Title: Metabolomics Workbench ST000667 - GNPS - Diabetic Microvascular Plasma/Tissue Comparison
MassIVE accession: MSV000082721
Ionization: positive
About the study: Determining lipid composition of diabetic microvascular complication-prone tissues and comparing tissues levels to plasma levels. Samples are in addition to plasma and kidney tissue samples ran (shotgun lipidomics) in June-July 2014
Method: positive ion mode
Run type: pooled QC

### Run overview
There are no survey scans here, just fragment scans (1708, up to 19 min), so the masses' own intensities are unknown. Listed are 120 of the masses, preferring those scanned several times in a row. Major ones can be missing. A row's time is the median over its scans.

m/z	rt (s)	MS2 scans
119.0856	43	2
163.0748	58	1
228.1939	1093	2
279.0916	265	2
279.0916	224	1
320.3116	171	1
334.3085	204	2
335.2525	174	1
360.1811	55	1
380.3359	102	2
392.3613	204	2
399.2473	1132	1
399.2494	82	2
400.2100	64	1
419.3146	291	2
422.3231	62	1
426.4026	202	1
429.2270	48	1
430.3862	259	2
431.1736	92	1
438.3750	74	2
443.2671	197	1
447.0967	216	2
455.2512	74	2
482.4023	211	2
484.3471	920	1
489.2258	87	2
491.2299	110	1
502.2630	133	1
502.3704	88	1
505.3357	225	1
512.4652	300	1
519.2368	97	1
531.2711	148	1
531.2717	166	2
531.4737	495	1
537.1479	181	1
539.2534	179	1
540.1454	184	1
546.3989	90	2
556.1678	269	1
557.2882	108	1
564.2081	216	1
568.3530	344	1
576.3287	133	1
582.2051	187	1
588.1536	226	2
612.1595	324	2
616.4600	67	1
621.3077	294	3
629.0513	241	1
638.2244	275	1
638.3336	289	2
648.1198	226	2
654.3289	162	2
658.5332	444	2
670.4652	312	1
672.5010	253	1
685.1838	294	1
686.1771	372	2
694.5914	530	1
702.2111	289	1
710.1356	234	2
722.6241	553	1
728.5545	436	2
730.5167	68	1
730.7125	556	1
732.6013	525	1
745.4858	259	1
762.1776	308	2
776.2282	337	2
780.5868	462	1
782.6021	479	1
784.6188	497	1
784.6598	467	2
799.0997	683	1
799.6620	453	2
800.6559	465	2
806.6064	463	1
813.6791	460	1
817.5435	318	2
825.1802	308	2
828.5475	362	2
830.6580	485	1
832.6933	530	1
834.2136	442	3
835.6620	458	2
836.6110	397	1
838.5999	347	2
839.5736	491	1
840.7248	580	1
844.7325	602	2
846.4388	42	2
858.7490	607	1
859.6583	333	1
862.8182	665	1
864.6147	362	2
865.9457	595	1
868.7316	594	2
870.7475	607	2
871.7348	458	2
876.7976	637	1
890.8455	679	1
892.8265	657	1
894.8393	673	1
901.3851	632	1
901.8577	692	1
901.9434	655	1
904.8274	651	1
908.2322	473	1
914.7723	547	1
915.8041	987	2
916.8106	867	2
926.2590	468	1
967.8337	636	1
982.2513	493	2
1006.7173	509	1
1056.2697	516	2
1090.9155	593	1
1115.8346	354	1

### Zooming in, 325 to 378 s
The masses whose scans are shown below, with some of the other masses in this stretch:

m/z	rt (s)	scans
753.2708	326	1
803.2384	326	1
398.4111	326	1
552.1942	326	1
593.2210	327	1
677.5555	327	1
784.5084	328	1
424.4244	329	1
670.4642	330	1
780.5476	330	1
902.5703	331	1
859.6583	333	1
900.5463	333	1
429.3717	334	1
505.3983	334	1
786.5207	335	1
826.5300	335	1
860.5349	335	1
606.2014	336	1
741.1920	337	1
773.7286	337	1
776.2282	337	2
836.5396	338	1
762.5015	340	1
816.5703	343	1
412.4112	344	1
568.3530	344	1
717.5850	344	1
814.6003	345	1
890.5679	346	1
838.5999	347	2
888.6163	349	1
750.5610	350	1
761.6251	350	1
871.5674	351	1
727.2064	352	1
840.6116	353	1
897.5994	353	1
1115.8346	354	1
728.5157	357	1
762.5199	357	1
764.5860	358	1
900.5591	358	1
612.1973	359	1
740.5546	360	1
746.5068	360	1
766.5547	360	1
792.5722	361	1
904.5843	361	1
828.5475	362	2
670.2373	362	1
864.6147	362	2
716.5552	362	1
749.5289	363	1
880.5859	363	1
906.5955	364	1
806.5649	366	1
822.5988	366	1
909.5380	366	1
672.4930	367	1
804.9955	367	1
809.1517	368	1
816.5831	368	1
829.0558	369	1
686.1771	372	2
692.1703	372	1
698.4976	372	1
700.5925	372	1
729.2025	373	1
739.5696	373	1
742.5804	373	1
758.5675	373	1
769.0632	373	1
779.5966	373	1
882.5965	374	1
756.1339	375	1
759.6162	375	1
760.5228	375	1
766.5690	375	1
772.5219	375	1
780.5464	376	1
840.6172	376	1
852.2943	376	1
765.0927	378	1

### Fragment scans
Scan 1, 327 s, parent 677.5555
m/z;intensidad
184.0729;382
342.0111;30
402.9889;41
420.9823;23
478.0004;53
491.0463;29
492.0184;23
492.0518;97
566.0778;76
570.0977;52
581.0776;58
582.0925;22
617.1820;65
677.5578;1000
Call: [M+H]+ of SM 32:0;O2, C37H77N2O6P (rule-based lipid annotation).

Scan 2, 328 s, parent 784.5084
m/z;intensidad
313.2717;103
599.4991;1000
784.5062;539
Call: Ion formula C42H75NO10P+; adduct and structure open. (p = 1.00) Class: Glycerophospholipids.

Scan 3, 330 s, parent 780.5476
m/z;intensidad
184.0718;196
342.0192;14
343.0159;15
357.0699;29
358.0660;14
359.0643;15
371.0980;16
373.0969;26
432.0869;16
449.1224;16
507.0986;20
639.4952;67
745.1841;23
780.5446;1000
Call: Fragments are those of a phosphatidylcholine. Mass fits PC 36:5, C44H78NO8P, as [M+H]+.

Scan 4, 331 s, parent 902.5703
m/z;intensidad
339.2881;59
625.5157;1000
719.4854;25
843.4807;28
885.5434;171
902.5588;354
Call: Lipid: PI 38:5 (C47H81O13P, [M+NH4]+).

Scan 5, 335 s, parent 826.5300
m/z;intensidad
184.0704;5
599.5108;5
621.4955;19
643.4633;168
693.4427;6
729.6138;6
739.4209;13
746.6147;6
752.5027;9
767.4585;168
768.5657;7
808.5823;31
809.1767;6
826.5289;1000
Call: Likely formula C46H78NO8P ([M+Na]+, ion C46H78NNaO8P+). (p = 0.97) Class: Glycerophospholipids.

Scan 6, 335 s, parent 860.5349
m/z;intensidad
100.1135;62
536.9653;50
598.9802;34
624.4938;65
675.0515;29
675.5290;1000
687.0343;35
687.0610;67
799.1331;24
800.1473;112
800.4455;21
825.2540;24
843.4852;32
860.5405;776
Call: Lipid: PS 42:8 (C48H78NO10P, [M+H]+).

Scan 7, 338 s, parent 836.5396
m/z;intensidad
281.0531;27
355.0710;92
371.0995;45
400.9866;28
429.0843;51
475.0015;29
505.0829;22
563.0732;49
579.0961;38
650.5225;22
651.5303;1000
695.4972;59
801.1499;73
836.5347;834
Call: Fragments: 695.4972 C40H72O7P+, 355.0710 C19H16O5P+. Level 3: PS 40:6 | C46H78NO10P | [M+H]+. Sum composition; the individual chains are not resolved.

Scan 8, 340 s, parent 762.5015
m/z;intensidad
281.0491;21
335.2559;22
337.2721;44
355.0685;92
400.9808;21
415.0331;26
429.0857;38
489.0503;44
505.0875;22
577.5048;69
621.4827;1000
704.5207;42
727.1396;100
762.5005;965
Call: phosphatidylethanolamine; PE 38:7; C43H72NO8P; [M+H]+.

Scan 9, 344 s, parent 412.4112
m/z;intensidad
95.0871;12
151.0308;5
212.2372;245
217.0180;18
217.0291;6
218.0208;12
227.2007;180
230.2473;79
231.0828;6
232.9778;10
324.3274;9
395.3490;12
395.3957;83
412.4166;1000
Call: Fragment formulas: 230.2473 C14H32NO+, 227.2007 C14H27O2+, 212.2372 C14H30N+. Likely formula C26H53NO2 ([M+H]+, ion C26H54NO2+). (p = 0.97). Class: Fatty Acyls.
Structure candidates for C26H53NO2 [M+H]+, most likely first: 14% CCCCCCCCCCCCNCCOC(=O)CCCCCCCCCCC (in silico) | 86% something else

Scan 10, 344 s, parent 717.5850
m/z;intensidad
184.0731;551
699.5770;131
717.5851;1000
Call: Assigned ions: 699.5770 C40H80N2O5P+, 184.0731 C5H15NO4P+. [M+H]+ of SM 35:1;O2, C40H81N2O6P (rule-based lipid annotation).

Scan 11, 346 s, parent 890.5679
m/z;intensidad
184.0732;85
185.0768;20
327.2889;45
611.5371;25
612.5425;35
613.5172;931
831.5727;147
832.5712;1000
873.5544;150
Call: Assigned product ions: 873.5544 C46H82O13P+, 831.5727 C45H84O11P+, 613.5172 C40H69O4+, 327.2889 C20H39O3+, 184.0732 C5H15NO4P+. Ion formula C46H85NO13P+; adduct and structure open. (p = 0.98) Class: Glycerophospholipids.

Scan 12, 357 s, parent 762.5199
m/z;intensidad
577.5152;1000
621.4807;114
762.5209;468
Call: Ion formula C40H77NO10P+; adduct and structure open. (p = 1.00) Class: Glycerophospholipids.

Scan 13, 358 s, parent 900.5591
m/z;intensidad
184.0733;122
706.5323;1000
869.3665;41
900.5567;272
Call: Tentative composition C49H84NNaO10P+. Another ion of the same compound would help confirm this. (p = 0.62)

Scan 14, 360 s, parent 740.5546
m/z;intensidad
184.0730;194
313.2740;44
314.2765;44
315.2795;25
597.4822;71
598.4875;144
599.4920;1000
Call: Likely the lipid PC O-34:4 (C42H78NO7P, [M+H]+). A better scan would help confirm this. (p = 0.80)

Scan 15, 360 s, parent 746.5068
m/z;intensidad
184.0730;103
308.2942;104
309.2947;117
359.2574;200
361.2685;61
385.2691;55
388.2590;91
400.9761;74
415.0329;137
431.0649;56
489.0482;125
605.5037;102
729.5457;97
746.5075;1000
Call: Fragments: 359.2574 C23H35O3+, 308.2942 C20H38NO+, 184.0730 C5H15NO4P+. Tentative composition C43H73NO7P+.

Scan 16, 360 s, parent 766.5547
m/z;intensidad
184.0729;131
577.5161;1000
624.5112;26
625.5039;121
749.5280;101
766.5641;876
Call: Fragments: 749.5280 C40H78O10P+, 625.5039 C37H69O7+, 577.5161 C37H69O4+. PG 34:1, C40H77O10P, [M+NH4]+; phosphatidylglycerol (or its isomer BMP) by its class-specific fragments. Only the total of carbons and double bonds is known.

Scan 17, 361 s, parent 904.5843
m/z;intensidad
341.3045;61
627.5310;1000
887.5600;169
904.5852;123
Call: Peaks explained: 887.5600 C47H84O13P+, 341.3045 C21H41O3+. Likely formula C47H83O13P ([M+NH4]+, ion C47H87NO13P+). (p = 0.99) Class: Glycerophospholipids.

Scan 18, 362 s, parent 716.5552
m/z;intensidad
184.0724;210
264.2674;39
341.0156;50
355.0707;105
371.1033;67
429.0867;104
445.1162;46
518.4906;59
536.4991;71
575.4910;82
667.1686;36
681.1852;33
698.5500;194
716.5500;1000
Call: Assigned product ions: 698.5500 C40H77NO6P+, 518.4906 C34H64NO2+, 264.2674 C18H34N+, 184.0724 C5H15NO4P+. Level 3: PC O-32:2 | C40H78NO7P | [M+H]+.

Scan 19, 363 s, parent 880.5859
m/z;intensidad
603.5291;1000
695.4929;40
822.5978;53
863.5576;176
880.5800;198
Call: Lipid: PI 36:2 (C45H83O13P, [M+NH4]+). Sum composition; the individual chains are not resolved.

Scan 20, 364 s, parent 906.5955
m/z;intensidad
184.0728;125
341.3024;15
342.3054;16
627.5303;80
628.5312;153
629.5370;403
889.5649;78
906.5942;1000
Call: Tentative composition C47H87NO13P+. What was isolated is the M+2 isotope of that ion. (p = 0.67)

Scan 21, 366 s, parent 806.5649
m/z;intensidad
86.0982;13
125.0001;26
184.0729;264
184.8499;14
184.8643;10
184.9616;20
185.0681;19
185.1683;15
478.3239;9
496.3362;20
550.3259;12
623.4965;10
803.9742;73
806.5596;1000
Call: Lipid: PC 38:6 (C46H80NO8P, [M+H]+).

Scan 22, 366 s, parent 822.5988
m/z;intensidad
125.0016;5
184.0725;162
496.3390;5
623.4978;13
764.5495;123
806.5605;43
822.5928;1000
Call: Level 4: C47H85NO8P+.

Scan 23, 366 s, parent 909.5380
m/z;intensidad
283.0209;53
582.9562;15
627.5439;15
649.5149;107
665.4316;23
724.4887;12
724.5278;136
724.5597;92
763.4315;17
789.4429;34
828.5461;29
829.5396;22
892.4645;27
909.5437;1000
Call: Fragments: 763.4315 C36H69NaO13P+, 665.4316 C32H67NaO10P+. Tentatively the lipid PI 38:4 (C47H83O13P, [M+Na]+). (p = 0.70)

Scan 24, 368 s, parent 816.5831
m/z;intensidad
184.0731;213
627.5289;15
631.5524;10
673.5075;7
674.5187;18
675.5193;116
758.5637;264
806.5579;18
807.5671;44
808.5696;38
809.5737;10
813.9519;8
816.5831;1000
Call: Level 3: PC O-40:8 | C48H82NO7P | [M+H]+.

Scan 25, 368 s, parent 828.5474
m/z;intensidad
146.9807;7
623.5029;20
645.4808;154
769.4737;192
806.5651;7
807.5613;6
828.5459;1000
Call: Elutes with scan 21, and together they fit one molecule, C46H80NO8P, as [M+H]+ there and [M+Na]+ here. So this ion is probably C46H80NNaO8P+.

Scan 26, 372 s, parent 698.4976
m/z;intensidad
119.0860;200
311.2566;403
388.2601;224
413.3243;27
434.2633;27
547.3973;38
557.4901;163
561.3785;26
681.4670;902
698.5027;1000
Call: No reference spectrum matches. Candidate ion formulas, none certain: C42H68NO7+ 0.17. Low-mass fragments fit 119.0860 C9H11+.

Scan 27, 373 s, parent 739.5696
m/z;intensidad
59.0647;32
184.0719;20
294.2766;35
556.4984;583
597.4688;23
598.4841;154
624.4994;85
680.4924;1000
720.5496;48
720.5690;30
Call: Tentative composition C40H81N2NaO6P+.

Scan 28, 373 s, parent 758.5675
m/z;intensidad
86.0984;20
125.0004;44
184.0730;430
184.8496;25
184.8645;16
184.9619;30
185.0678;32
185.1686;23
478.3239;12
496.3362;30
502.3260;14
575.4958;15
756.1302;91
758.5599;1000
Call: Fragments: 496.3362 C24H51NO7P+, 184.0730 C5H15NO4P+, 125.0004 C2H6O4P+. Fragments are those of a phosphatidylcholine. Mass fits PC 34:2, C42H80NO8P, as [M+H]+.

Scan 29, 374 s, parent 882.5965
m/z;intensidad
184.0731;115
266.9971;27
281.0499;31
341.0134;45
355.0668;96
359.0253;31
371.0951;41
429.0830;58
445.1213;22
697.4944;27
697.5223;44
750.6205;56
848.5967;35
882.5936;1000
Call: Fragments: 697.5223 C47H69O4+, 697.4944 C43H70O5P+, 184.0731 C5H15NO4P+. Lipid: PC 44:10 (C52H84NO8P, [M+H]+). Sum composition; the individual chains are not resolved.

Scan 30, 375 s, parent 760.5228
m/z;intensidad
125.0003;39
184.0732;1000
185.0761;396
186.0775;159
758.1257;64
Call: ether phosphatidylcholine; PC O-36:8; C44H74NO7P; [M+H]+.

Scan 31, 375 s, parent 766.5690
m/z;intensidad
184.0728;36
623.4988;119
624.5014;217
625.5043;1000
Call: Tentative composition C44H81NO7P+.

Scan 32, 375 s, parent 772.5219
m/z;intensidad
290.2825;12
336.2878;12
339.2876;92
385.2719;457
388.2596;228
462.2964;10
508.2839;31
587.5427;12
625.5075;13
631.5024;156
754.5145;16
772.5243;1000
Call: Peaks explained: 508.2839 C27H43NO6P+, 388.2596 C20H39NO4P+, 339.2876 C21H39O3+. Likely the lipid PE O-40:9 (C45H74NO7P, [M+H]+). (p = 0.72)

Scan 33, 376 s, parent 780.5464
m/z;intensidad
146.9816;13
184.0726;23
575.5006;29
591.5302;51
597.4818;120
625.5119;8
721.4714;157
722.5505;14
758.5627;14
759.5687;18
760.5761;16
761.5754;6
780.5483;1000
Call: Comes out with scan 28, and together they fit one molecule, C42H80NO8P, as [M+H]+ there and [M+Na]+ here. Likely the lipid PC 34:2 (C42H80NO8P, [M+Na]+). Another ion of the same compound would help confirm this. (p = 0.87)

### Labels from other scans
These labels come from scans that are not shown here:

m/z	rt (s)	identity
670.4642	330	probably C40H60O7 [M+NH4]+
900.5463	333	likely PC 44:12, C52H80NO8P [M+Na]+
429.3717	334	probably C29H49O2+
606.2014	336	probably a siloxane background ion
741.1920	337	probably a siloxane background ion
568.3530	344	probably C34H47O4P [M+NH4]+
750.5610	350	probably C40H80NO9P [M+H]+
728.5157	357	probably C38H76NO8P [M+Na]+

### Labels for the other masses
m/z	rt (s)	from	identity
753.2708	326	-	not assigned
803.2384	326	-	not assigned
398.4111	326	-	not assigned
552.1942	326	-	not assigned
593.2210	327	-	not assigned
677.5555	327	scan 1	SM 32:0;O2, C37H77N2O6P [M+H]+
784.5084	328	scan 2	C42H75NO10P+
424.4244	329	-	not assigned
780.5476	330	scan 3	PC 36:5, C44H78NO8P [M+H]+
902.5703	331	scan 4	PI 38:5, C47H81O13P [M+NH4]+
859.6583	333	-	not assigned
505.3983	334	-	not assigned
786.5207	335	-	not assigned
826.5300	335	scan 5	probably C46H78NO8P [M+Na]+
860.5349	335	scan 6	PS 42:8, C48H78NO10P [M+H]+
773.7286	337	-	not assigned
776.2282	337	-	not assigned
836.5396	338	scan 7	PS 40:6, C46H78NO10P [M+H]+
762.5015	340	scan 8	PE 38:7, C43H72NO8P [M+H]+
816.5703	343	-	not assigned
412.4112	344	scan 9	probably C26H53NO2 [M+H]+
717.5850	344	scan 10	SM 35:1;O2, C40H81N2O6P [M+H]+
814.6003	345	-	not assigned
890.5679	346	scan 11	C46H85NO13P+
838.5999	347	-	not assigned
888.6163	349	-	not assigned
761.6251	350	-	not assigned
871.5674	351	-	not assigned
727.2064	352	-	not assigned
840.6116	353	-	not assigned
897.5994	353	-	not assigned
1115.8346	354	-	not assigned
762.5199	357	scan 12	C40H77NO10P+
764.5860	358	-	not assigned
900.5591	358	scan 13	tentatively C49H84NNaO10P+
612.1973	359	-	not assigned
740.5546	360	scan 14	likely PC O-34:4, C42H78NO7P [M+H]+
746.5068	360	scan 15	tentatively C43H73NO7P+
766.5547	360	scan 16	PG 34:1 or its isomer BMP, C40H77O10P [M+NH4]+
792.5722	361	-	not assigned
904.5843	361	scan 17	probably C47H83O13P [M+NH4]+
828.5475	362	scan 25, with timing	probably [M+Na]+ of the molecule that gives 806.5649 (PC 38:6)
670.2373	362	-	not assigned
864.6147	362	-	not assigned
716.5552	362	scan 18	PC O-32:2, C40H78NO7P [M+H]+
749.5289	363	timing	probably [M+H]+ of the molecule that gives 766.5547 (PG 34:1 or its isomer BMP)
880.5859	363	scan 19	PI 36:2, C45H83O13P [M+NH4]+
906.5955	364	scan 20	perhaps an isotope peak of C47H87NO13P+
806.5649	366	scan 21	PC 38:6, C46H80NO8P [M+H]+
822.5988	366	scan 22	C47H85NO8P+
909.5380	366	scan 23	tentatively PI 38:4, C47H83O13P [M+Na]+
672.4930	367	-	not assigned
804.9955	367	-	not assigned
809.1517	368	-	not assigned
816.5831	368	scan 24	PC O-40:8, C48H82NO7P [M+H]+
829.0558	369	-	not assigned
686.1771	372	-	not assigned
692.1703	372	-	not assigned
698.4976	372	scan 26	not assigned
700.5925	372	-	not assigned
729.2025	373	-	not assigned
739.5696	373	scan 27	tentatively C40H81N2NaO6P+
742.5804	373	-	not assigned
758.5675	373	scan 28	PC 34:2, C42H80NO8P [M+H]+
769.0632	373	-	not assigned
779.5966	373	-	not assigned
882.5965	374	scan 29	PC 44:10, C52H84NO8P [M+H]+
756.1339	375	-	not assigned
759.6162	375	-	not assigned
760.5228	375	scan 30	PC O-36:8, C44H74NO7P [M+H]+
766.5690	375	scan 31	tentatively C44H81NO7P+
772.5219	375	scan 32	likely PE O-40:9, C45H74NO7P [M+H]+
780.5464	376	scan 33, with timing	probably [M+Na]+ of the molecule that gives 758.5675 (PC 34:2)
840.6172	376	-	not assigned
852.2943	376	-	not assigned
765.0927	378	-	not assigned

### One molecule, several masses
- At 360 s, 2 masses probably come from one molecule, PG 34:1 or its isomer BMP (C40H77O10P): 766.5547 [M+NH4]+ and 749.5289 [M+H]+.
- At 366 s, 2 masses probably come from one molecule, PC 38:6 (C46H80NO8P): 806.5649 [M+H]+ and 828.5475 [M+Na]+.
- At 373 s, 2 masses probably come from one molecule, PC 34:2 (C42H80NO8P): 758.5675 [M+H]+ and 780.5464 [M+Na]+.